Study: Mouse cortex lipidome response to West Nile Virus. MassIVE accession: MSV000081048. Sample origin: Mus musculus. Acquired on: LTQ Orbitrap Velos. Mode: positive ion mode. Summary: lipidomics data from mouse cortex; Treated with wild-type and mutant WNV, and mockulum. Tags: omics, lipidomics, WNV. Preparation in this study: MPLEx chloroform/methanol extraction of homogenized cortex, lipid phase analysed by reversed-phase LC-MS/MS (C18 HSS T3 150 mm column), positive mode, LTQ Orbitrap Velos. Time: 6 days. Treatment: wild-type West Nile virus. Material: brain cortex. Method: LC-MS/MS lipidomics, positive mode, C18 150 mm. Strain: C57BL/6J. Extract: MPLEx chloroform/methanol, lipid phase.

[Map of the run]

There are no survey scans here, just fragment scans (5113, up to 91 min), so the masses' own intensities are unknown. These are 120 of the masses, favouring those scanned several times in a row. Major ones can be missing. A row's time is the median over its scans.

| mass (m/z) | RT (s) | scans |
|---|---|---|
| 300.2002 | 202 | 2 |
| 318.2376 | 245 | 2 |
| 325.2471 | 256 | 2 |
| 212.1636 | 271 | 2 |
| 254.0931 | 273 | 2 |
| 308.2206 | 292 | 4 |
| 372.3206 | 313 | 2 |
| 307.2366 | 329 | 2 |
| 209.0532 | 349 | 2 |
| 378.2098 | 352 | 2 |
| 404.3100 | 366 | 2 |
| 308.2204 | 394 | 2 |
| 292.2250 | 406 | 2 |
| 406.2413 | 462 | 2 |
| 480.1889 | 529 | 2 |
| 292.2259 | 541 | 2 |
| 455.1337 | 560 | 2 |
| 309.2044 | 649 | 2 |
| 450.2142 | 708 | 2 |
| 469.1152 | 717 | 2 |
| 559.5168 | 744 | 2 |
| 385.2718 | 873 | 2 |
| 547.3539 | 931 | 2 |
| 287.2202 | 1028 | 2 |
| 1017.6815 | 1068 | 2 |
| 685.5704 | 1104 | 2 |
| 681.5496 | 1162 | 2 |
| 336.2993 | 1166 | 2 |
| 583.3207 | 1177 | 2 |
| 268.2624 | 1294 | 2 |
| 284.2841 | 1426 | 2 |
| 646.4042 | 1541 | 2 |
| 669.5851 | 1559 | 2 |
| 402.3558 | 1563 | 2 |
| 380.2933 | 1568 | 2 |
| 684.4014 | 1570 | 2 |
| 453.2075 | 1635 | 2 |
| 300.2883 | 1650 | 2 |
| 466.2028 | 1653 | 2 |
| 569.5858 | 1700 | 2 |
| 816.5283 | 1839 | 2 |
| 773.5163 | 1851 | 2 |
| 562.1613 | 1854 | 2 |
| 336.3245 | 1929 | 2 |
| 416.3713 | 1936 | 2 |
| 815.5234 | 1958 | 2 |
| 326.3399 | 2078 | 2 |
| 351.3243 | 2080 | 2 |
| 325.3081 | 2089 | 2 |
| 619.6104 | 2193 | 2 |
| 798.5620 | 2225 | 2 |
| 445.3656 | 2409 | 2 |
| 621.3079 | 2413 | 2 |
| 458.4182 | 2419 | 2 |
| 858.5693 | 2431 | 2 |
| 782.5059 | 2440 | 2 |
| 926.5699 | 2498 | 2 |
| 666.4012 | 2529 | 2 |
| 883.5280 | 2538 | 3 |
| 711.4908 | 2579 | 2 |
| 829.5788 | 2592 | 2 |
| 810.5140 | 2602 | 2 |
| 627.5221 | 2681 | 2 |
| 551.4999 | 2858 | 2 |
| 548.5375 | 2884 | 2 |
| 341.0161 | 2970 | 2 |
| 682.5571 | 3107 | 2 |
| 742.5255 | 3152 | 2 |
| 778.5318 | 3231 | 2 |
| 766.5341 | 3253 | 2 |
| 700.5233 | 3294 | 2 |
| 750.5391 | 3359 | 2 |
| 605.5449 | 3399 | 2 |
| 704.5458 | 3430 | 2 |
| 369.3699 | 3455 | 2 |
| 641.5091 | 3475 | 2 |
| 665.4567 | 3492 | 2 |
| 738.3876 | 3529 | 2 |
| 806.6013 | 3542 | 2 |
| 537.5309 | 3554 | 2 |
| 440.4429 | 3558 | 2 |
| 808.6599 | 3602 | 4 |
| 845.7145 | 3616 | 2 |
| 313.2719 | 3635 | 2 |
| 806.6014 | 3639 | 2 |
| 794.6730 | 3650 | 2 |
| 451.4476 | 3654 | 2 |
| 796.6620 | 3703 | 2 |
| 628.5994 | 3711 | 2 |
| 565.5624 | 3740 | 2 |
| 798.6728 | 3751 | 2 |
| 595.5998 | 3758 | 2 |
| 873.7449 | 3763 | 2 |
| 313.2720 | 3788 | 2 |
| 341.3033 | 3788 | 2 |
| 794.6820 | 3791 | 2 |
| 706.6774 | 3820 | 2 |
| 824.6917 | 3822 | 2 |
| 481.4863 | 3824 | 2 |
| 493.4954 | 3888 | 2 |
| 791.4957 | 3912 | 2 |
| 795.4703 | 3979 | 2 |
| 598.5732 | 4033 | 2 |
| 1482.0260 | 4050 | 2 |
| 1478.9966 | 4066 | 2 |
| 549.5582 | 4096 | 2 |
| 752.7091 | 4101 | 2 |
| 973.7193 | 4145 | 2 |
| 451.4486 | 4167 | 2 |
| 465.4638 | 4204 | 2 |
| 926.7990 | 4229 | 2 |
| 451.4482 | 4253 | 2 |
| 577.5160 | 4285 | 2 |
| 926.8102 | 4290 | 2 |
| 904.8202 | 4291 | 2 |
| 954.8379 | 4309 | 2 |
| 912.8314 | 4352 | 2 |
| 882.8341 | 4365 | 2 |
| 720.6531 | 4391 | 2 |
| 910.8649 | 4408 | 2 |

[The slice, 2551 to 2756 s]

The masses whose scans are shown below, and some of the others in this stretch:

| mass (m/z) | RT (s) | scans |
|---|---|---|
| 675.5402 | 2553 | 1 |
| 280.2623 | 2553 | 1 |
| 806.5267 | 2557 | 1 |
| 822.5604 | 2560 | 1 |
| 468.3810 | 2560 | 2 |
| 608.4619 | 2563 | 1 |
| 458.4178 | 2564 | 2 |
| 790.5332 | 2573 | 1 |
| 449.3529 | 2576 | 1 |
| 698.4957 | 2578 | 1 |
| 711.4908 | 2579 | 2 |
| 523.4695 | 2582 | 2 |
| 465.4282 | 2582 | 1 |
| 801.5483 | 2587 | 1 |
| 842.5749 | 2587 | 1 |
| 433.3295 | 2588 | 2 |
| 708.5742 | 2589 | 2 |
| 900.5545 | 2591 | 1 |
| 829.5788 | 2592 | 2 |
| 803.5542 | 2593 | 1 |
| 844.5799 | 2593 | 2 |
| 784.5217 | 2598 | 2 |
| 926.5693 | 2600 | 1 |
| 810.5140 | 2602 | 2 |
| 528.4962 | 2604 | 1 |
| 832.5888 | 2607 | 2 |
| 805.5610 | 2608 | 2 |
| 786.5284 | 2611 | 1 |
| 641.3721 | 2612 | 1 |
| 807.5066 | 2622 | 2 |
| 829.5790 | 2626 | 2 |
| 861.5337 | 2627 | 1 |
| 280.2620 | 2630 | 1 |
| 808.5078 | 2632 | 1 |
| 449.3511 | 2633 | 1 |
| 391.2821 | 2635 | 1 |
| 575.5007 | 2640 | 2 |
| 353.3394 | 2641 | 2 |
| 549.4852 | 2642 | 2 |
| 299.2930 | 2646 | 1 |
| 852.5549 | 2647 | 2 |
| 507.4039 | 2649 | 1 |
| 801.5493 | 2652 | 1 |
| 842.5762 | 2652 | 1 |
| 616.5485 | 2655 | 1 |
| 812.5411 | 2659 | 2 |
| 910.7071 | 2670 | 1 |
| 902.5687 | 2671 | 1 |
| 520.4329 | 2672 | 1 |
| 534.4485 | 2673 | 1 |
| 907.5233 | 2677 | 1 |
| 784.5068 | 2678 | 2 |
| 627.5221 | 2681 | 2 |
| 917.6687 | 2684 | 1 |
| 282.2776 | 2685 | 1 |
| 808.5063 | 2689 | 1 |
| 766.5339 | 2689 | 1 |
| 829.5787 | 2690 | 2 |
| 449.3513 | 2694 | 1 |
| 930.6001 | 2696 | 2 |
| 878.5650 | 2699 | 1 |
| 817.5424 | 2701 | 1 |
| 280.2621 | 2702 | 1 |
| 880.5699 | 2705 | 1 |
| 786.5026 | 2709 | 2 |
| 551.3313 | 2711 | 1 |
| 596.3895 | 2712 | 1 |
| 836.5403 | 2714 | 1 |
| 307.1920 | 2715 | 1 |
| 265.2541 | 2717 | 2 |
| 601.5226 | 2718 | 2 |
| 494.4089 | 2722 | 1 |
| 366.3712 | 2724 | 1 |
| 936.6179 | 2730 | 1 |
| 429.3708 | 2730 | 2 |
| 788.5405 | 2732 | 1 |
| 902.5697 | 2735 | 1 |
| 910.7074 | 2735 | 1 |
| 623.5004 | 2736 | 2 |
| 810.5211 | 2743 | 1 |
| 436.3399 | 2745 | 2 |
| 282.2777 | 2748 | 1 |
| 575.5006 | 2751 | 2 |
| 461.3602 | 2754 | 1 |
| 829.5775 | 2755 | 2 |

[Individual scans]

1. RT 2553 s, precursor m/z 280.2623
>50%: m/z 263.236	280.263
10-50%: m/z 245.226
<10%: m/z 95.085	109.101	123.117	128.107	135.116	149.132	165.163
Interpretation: Composition C18H34NO+; not identified further. Confidence 1.00. Likely class: Fatty Acyls.
Peaks:
- 280.263 = C18H34NO+ (precursor)
- 263.236 = C18H31O+ (loss of NH3)
- 245.226 = C18H29+ (loss of H2O + NH3)
- 165.163 = C12H21+
- 149.132 = C11H17+
- 135.116 = C10H15+
- 128.107 = C7H14NO+
- 123.117 = C9H15+
- 109.101 = C8H13+
- 95.085 = C7H11+

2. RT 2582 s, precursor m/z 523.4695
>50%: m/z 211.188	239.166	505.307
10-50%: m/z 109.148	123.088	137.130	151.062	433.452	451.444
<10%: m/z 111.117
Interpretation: Composition C33H63O4+; not identified further. This scan alone may not settle the call.

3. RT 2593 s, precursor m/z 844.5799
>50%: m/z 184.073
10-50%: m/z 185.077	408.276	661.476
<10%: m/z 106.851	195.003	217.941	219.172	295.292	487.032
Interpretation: Formula only (level 4): ion C49H83NO8P+; adduct uncertain.
Peaks:
- 661.476 = C36H70O8P+
- 408.276 = C24H41O3P+•
- 184.073 = C5H15NO4P+

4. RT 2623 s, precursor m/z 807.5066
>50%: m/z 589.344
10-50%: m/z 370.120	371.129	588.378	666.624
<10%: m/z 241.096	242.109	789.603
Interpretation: Ion formula probably C48H69N3NaO6+. What was isolated is the M+1 isotope of that ion. Confidence 0.59.

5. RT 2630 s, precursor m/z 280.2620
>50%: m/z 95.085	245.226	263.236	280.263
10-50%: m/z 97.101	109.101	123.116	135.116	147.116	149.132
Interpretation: Ion C18H34NO+, likely [M+H]+ of C18H33NO; structure open. Confidence 0.87.
Peaks:
- 280.263 = C18H34NO+ (precursor)
- 263.236 = C18H31O+ (loss of NH3)
- 245.226 = C18H29+ (loss of H2O + NH3)
- 149.132 = C11H17+
- 147.116 = C11H15+
- 135.116 = C10H15+
- 123.116 = C9H15+
- 109.101 = C8H13+
- 97.101 = C7H13+
- 95.085 = C7H11+

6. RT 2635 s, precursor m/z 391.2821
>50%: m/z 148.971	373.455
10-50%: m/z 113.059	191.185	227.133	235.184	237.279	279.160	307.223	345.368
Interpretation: Ion formula probably C24H39O4+. Much of the strong signal is not assigned to this ion.

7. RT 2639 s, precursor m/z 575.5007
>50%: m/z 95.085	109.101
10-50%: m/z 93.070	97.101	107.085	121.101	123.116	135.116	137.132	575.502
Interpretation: Composition C37H67O4+; not identified further. Confidence 0.99. Likely class: Glycerolipids.
Peaks:
- 575.502 = C37H67O4+ (precursor)
- 137.132 = C10H17+
- 135.116 = C10H15+
- 123.116 = C9H15+
- 121.101 = C9H13+
- 109.101 = C8H13+
- 107.085 = C8H11+
- 97.101 = C7H13+
- 95.085 = C7H11+
- 93.070 = C7H9+

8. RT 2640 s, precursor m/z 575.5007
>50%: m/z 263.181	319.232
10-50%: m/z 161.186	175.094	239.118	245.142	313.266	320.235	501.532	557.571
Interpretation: Ion formula probably C37H67O4+.

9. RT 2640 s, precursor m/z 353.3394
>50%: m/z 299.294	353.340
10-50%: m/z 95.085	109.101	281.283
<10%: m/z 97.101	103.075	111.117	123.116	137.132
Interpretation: Ion formula probably C23H45O2+. Confidence 0.88.
Peaks:
- 353.340 = C23H45O2+ (precursor)
- 299.294 = C19H39O2+ (loss of C4H6)
- 281.283 = C19H37O+ (loss of C4H8O)
- 137.132 = C10H17+
- 123.116 = C9H15+
- 111.117 = C8H15+
- 109.101 = C8H13+
- 97.101 = C7H13+
- 95.085 = C7H11+

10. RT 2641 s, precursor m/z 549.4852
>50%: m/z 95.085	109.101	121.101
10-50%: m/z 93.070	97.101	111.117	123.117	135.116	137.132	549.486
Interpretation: Composition C35H65O4+; not identified further. Confidence 0.99. Likely class: Glycerolipids.
Peaks:
- 549.486 = C35H65O4+ (precursor)
- 137.132 = C10H17+
- 135.116 = C10H15+
- 123.117 = C9H15+
- 121.101 = C9H13+
- 111.117 = C8H15+
- 109.101 = C8H13+
- 97.101 = C7H13+
- 95.085 = C7H11+
- 93.070 = C7H9+

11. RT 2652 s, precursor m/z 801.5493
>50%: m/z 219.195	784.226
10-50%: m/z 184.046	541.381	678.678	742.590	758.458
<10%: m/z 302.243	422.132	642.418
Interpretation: Ion formula probably C48H73N4O6+. This ion alone may not settle the call. Much of the strong signal is not assigned to this ion.

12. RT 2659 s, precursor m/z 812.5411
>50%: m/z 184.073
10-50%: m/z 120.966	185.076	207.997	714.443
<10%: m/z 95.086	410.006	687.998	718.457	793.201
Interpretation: Ion formula probably C44H79NO10P+. This scan alone may not settle the call. Confidence 0.69.
Peaks:
- 714.443 = C38H67O10P+•
- 184.073 = C5H15NO4P+
- 95.086 = C7H11+

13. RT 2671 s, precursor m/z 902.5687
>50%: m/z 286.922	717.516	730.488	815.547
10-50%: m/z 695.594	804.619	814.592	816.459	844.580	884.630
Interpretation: Ion formula probably C47H85NO13P+. This ion alone may not settle the call.

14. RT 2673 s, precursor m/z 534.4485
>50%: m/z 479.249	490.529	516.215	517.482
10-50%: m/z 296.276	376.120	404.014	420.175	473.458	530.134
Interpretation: Ion formula probably C33H60NO4+. This scan alone may not settle the call.

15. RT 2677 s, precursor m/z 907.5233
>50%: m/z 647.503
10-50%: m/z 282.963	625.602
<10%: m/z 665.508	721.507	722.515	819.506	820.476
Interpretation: Ion C47H81NaO13P+, likely [M+Na]+ of C47H81O13P; structure open. Confidence 0.90. Likely class: Glycerophospholipids. This scan alone may not settle the call.
Peaks:
- 647.503 = C43H67O4+

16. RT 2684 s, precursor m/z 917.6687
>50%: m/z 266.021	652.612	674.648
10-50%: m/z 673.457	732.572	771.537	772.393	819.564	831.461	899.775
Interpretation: Ion formula probably C53H94N2O8P+. Confidence 0.53.
Peaks:
- 819.564 = C46H80N2O8P+ (loss of C7H14)
- 266.021 = C11H9NO5P+

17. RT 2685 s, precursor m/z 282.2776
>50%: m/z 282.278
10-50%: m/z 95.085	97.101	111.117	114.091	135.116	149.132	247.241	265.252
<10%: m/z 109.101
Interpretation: A weak lead: FA 18:1 amide, C18H35NO, [M+H]+. Confidence 0.53.
Peaks:
- 282.278 = C18H36NO+ (precursor)
- 265.252 = C18H33O+ (loss of NH3)
- 247.241 = C18H31+ (loss of H2O + NH3)
- 149.132 = C11H17+
- 135.116 = C10H15+
- 114.091 = C6H12NO+
- 111.117 = C8H15+
- 109.101 = C8H13+
- 97.101 = C7H13+
- 95.085 = C7H11+

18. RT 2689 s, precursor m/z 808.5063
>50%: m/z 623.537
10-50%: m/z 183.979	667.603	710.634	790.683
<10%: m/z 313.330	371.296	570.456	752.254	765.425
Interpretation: A weak lead: PS 38:6, C44H74NO10P, [M+H]+. This scan alone may not settle the call. Confidence 0.66.
Peaks:
- 623.537 = C42H71O3+

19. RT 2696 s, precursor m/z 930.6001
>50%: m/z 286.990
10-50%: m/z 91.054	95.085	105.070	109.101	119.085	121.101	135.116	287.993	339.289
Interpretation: A weak lead: PI 40:5, C49H85O13P, [M+NH4]+. Confidence 0.52.
Peaks:
- 339.289 = C21H39O3+
- 135.116 = C10H15+
- 121.101 = C9H13+
- 119.085 = C9H11+
- 109.101 = C8H13+
- 105.070 = C8H9+
- 95.085 = C7H11+
- 91.054 = C7H7+

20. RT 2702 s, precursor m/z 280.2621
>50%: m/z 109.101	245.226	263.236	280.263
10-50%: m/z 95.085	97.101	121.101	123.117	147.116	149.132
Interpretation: Ion C18H34NO+, likely [M+H]+ of C18H33NO; structure open. Confidence 0.87.
Peaks:
- 280.263 = C18H34NO+ (precursor)
- 263.236 = C18H31O+ (loss of NH3)
- 245.226 = C18H29+ (loss of H2O + NH3)
- 149.132 = C11H17+
- 147.116 = C11H15+
- 123.117 = C9H15+
- 121.101 = C9H13+
- 109.101 = C8H13+
- 97.101 = C7H13+
- 95.085 = C7H11+

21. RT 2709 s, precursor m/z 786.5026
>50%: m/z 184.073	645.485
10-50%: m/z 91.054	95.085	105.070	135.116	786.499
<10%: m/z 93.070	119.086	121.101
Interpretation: Composition C45H73NO8P+; not identified further. Confidence 1.00. Likely class: Glycerophospholipids.
Peaks:
- 786.499 = C45H73NO8P+ (precursor)
- 184.073 = C5H15NO4P+
- 135.116 = C10H15+
- 121.101 = C9H13+
- 119.086 = C9H11+
- 105.070 = C8H9+
- 95.085 = C7H11+
- 93.070 = C7H9+
- 91.054 = C7H7+

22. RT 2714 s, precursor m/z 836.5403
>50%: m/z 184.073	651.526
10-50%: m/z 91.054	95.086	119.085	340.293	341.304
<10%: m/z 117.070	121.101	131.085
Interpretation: Probably PS 40:6, C46H78NO10P, as [M+H]+. This scan alone may not settle the call. Confidence 0.76.
Peaks:
- 341.304 = C21H41O3+
- 184.073 = C5H15NO4P+
- 131.085 = C10H11+
- 121.101 = C9H13+
- 119.085 = C9H11+
- 117.070 = C9H9+
- 95.086 = C7H11+
- 91.054 = C7H7+

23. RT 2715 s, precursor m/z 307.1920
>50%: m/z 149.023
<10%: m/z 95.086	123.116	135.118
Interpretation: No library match. Ranked ion formulas (unconfirmed): C15H31O4S+, score 0.33.

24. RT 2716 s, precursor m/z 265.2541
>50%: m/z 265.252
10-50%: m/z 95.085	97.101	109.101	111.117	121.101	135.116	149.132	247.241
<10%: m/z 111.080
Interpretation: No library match. No formula scored well. Fragments with one fitting formula: 149.132 C11H17+, 135.116 C10H15+, 121.101 C9H13+, 111.117 C8H15+, 111.080 C7H11O+, 109.101 C8H13+, 97.101 C7H13+, 95.085 C7H11+.

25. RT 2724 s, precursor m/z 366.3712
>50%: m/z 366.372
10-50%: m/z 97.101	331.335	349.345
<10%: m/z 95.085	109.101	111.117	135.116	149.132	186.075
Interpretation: Ion C24H48NO+, likely [M+H]+ of C24H47NO; structure open. Confidence 0.97. Likely class: Fatty Acyls.
Peaks:
- 366.372 = C24H48NO+ (precursor)
- 349.345 = C24H45O+ (loss of NH3)
- 331.335 = C24H43+ (loss of H2O + NH3)
- 149.132 = C11H17+
- 135.116 = C10H15+
- 111.117 = C8H15+
- 109.101 = C8H13+
- 97.101 = C7H13+
- 95.085 = C7H11+

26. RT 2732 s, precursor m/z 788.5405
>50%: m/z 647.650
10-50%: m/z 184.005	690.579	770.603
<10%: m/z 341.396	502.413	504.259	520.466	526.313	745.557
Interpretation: Ion formula probably C42H79NO10P+. This scan alone may not settle the call. Much of the strong signal is not assigned to this ion.

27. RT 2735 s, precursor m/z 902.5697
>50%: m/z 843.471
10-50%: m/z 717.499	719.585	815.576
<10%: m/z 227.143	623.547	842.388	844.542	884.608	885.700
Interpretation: Ion formula probably C47H85NO13P+. This scan alone may not settle the call. Much of the strong signal is not assigned to this ion.

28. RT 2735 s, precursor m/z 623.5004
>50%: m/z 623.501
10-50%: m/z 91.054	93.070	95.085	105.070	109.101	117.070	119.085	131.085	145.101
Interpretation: Ion C41H67O4+, likely [M+H-H2O]+ of C41H68O5; structure open. Confidence 0.96. Likely class: Glycerolipids.
Peaks:
- 623.501 = C41H67O4+ (precursor)
- 145.101 = C11H13+
- 131.085 = C10H11+
- 119.085 = C9H11+
- 117.070 = C9H9+
- 109.101 = C8H13+
- 105.070 = C8H9+
- 95.085 = C7H11+
- 93.070 = C7H9+
- 91.054 = C7H7+

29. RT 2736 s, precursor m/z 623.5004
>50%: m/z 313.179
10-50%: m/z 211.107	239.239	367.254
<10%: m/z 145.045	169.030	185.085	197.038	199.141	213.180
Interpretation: Ion C41H67O4+, likely [M+H-H2O]+ of C41H68O5; structure open. Confidence 0.90. Likely class: Glycerolipids. This scan alone may not settle the call.
Peaks:
- 313.179 = C20H25O3+

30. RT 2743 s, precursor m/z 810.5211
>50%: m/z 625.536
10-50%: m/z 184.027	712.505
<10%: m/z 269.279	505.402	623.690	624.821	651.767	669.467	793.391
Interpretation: Ion C44H77NO10P+, likely [M+H]+ of C44H76NO10P; structure open. This scan alone may not settle the call. Confidence 0.74.
Peaks:
- 712.505 = C43H71NO5P+
- 625.536 = C38H73O6+
- 184.027 = C8H9O3P+•

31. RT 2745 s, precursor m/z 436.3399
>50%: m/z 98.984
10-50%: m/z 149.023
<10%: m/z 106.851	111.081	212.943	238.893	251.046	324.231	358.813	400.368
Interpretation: Ion formula probably C26H46NO4+. This scan alone may not settle the call. Much of the strong signal is not assigned to this ion.

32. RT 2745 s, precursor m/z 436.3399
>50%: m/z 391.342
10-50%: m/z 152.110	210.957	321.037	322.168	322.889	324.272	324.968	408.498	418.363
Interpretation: Ion formula probably C26H46NO4+. Much of the strong signal is not assigned to this ion.

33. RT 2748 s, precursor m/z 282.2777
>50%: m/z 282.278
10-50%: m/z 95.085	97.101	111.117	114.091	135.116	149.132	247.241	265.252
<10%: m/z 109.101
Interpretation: A weak lead: FA 18:1 amide, C18H35NO, [M+H]+. Confidence 0.53.
Peaks:
- 282.278 = C18H36NO+ (precursor)
- 265.252 = C18H33O+ (loss of NH3)
- 247.241 = C18H31+ (loss of H2O + NH3)
- 149.132 = C11H17+
- 135.116 = C10H15+
- 114.091 = C6H12NO+
- 111.117 = C8H15+
- 109.101 = C8H13+
- 97.101 = C7H13+
- 95.085 = C7H11+

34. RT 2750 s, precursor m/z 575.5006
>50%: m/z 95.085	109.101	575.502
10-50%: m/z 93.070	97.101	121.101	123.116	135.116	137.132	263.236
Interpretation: Composition C37H67O4+; not identified further. Confidence 0.99. Likely class: Glycerolipids.
Peaks:
- 575.502 = C37H67O4+ (precursor)
- 263.236 = C18H31O+
- 137.132 = C10H17+
- 135.116 = C10H15+
- 123.116 = C9H15+
- 121.101 = C9H13+
- 109.101 = C8H13+
- 97.101 = C7H13+
- 95.085 = C7H11+
- 93.070 = C7H9+

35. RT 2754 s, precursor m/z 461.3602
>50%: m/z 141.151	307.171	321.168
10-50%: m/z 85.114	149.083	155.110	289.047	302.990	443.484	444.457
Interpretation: Ion formula probably C29H49O4+. This scan alone may not settle the call. Much of the strong signal is not assigned to this ion.

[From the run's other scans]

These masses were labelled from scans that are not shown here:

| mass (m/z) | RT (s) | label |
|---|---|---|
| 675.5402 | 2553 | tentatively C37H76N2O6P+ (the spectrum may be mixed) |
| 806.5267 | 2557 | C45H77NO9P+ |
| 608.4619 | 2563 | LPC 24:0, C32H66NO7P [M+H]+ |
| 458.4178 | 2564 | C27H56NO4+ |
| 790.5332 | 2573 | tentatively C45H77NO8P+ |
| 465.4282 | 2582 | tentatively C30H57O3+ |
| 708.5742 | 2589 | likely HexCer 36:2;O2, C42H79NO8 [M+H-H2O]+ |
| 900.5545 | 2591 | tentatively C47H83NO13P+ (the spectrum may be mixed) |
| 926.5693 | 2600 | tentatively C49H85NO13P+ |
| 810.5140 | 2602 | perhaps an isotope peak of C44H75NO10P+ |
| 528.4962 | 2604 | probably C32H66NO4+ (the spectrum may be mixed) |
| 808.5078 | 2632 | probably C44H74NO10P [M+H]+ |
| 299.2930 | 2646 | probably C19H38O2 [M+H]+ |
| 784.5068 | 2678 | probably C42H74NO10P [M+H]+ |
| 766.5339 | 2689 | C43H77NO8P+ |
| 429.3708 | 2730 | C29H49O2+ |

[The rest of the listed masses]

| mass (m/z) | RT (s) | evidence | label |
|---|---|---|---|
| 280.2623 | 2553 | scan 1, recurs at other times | C18H34NO+ (perhaps background, or a peak's tail) |
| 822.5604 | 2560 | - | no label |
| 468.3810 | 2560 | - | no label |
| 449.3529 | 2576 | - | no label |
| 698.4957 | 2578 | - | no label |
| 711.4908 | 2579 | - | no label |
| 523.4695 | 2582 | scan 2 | probably C33H63O4+ |
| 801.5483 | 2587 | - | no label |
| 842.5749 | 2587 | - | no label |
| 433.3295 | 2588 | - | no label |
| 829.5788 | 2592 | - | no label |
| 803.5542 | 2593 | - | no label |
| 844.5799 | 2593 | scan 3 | C49H83NO8P+ |
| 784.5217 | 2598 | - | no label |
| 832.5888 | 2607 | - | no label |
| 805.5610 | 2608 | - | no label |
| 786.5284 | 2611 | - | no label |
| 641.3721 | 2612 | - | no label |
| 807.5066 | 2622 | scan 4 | perhaps an isotope peak of C48H69N3NaO6+ |
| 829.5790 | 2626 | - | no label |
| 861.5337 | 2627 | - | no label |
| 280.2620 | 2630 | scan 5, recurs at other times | probably C18H33NO [M+H]+ (perhaps background, or a peak's tail) |
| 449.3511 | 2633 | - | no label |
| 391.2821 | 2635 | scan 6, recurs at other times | tentatively C24H39O4+ (the spectrum may be mixed) (perhaps background, or a peak's tail) |
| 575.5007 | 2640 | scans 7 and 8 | C37H67O4+ |
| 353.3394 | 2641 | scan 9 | tentatively C23H45O2+ |
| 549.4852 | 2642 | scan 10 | C35H65O4+ |
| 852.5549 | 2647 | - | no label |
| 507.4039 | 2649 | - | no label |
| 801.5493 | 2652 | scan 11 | tentatively C48H73N4O6+ (the spectrum may be mixed) |
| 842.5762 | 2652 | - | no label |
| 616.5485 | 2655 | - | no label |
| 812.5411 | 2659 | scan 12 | tentatively C44H79NO10P+ |
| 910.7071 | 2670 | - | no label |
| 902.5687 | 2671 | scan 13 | tentatively C47H85NO13P+ |
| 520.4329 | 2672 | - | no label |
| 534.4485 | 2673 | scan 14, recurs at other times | tentatively C33H60NO4+ (perhaps background, or a peak's tail) |
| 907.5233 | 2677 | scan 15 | probably C47H81O13P [M+Na]+ |
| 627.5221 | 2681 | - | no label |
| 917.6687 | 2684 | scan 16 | tentatively C53H94N2O8P+ |
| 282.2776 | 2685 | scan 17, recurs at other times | tentatively FA 18:1 amide, C18H35NO [M+H]+, usually a lab contaminant (perhaps background, or a peak's tail) |
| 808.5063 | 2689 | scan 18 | tentatively PS 38:6, C44H74NO10P [M+H]+ |
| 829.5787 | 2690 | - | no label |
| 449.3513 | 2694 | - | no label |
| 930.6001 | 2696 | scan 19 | tentatively PI 40:5, C49H85O13P [M+NH4]+ |
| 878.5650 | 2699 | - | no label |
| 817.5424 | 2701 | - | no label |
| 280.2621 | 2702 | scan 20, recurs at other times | probably C18H33NO [M+H]+ (perhaps background, or a peak's tail) |
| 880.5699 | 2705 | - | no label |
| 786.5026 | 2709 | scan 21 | C45H73NO8P+ |
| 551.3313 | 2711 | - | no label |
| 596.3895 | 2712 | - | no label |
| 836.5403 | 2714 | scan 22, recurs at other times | likely PS 40:6, C46H78NO10P [M+H]+ (perhaps background, or a peak's tail) |
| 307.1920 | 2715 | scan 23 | no label |
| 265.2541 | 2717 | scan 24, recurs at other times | no label (perhaps background, or a peak's tail) |
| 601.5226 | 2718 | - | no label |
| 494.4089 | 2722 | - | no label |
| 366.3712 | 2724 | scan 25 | probably C24H47NO [M+H]+ |
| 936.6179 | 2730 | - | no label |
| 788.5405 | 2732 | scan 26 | tentatively C42H79NO10P+ (the spectrum may be mixed) |
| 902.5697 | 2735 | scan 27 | tentatively C47H85NO13P+ (the spectrum may be mixed) |
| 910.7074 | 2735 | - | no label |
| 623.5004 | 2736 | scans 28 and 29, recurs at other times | probably C41H68O5 [M+H-H2O]+ (perhaps background, or a peak's tail) |
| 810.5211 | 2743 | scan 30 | probably C44H76NO10P [M+H]+ |
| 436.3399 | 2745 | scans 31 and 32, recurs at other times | tentatively C26H46NO4+ (the spectrum may be mixed) (perhaps background, or a peak's tail) |
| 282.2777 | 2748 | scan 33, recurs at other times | tentatively FA 18:1 amide, C18H35NO [M+H]+, usually a lab contaminant (perhaps background, or a peak's tail) |
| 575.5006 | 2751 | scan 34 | C37H67O4+ |
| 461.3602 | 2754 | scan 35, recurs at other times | tentatively C29H49O4+ (the spectrum may be mixed) (perhaps background, or a peak's tail) |
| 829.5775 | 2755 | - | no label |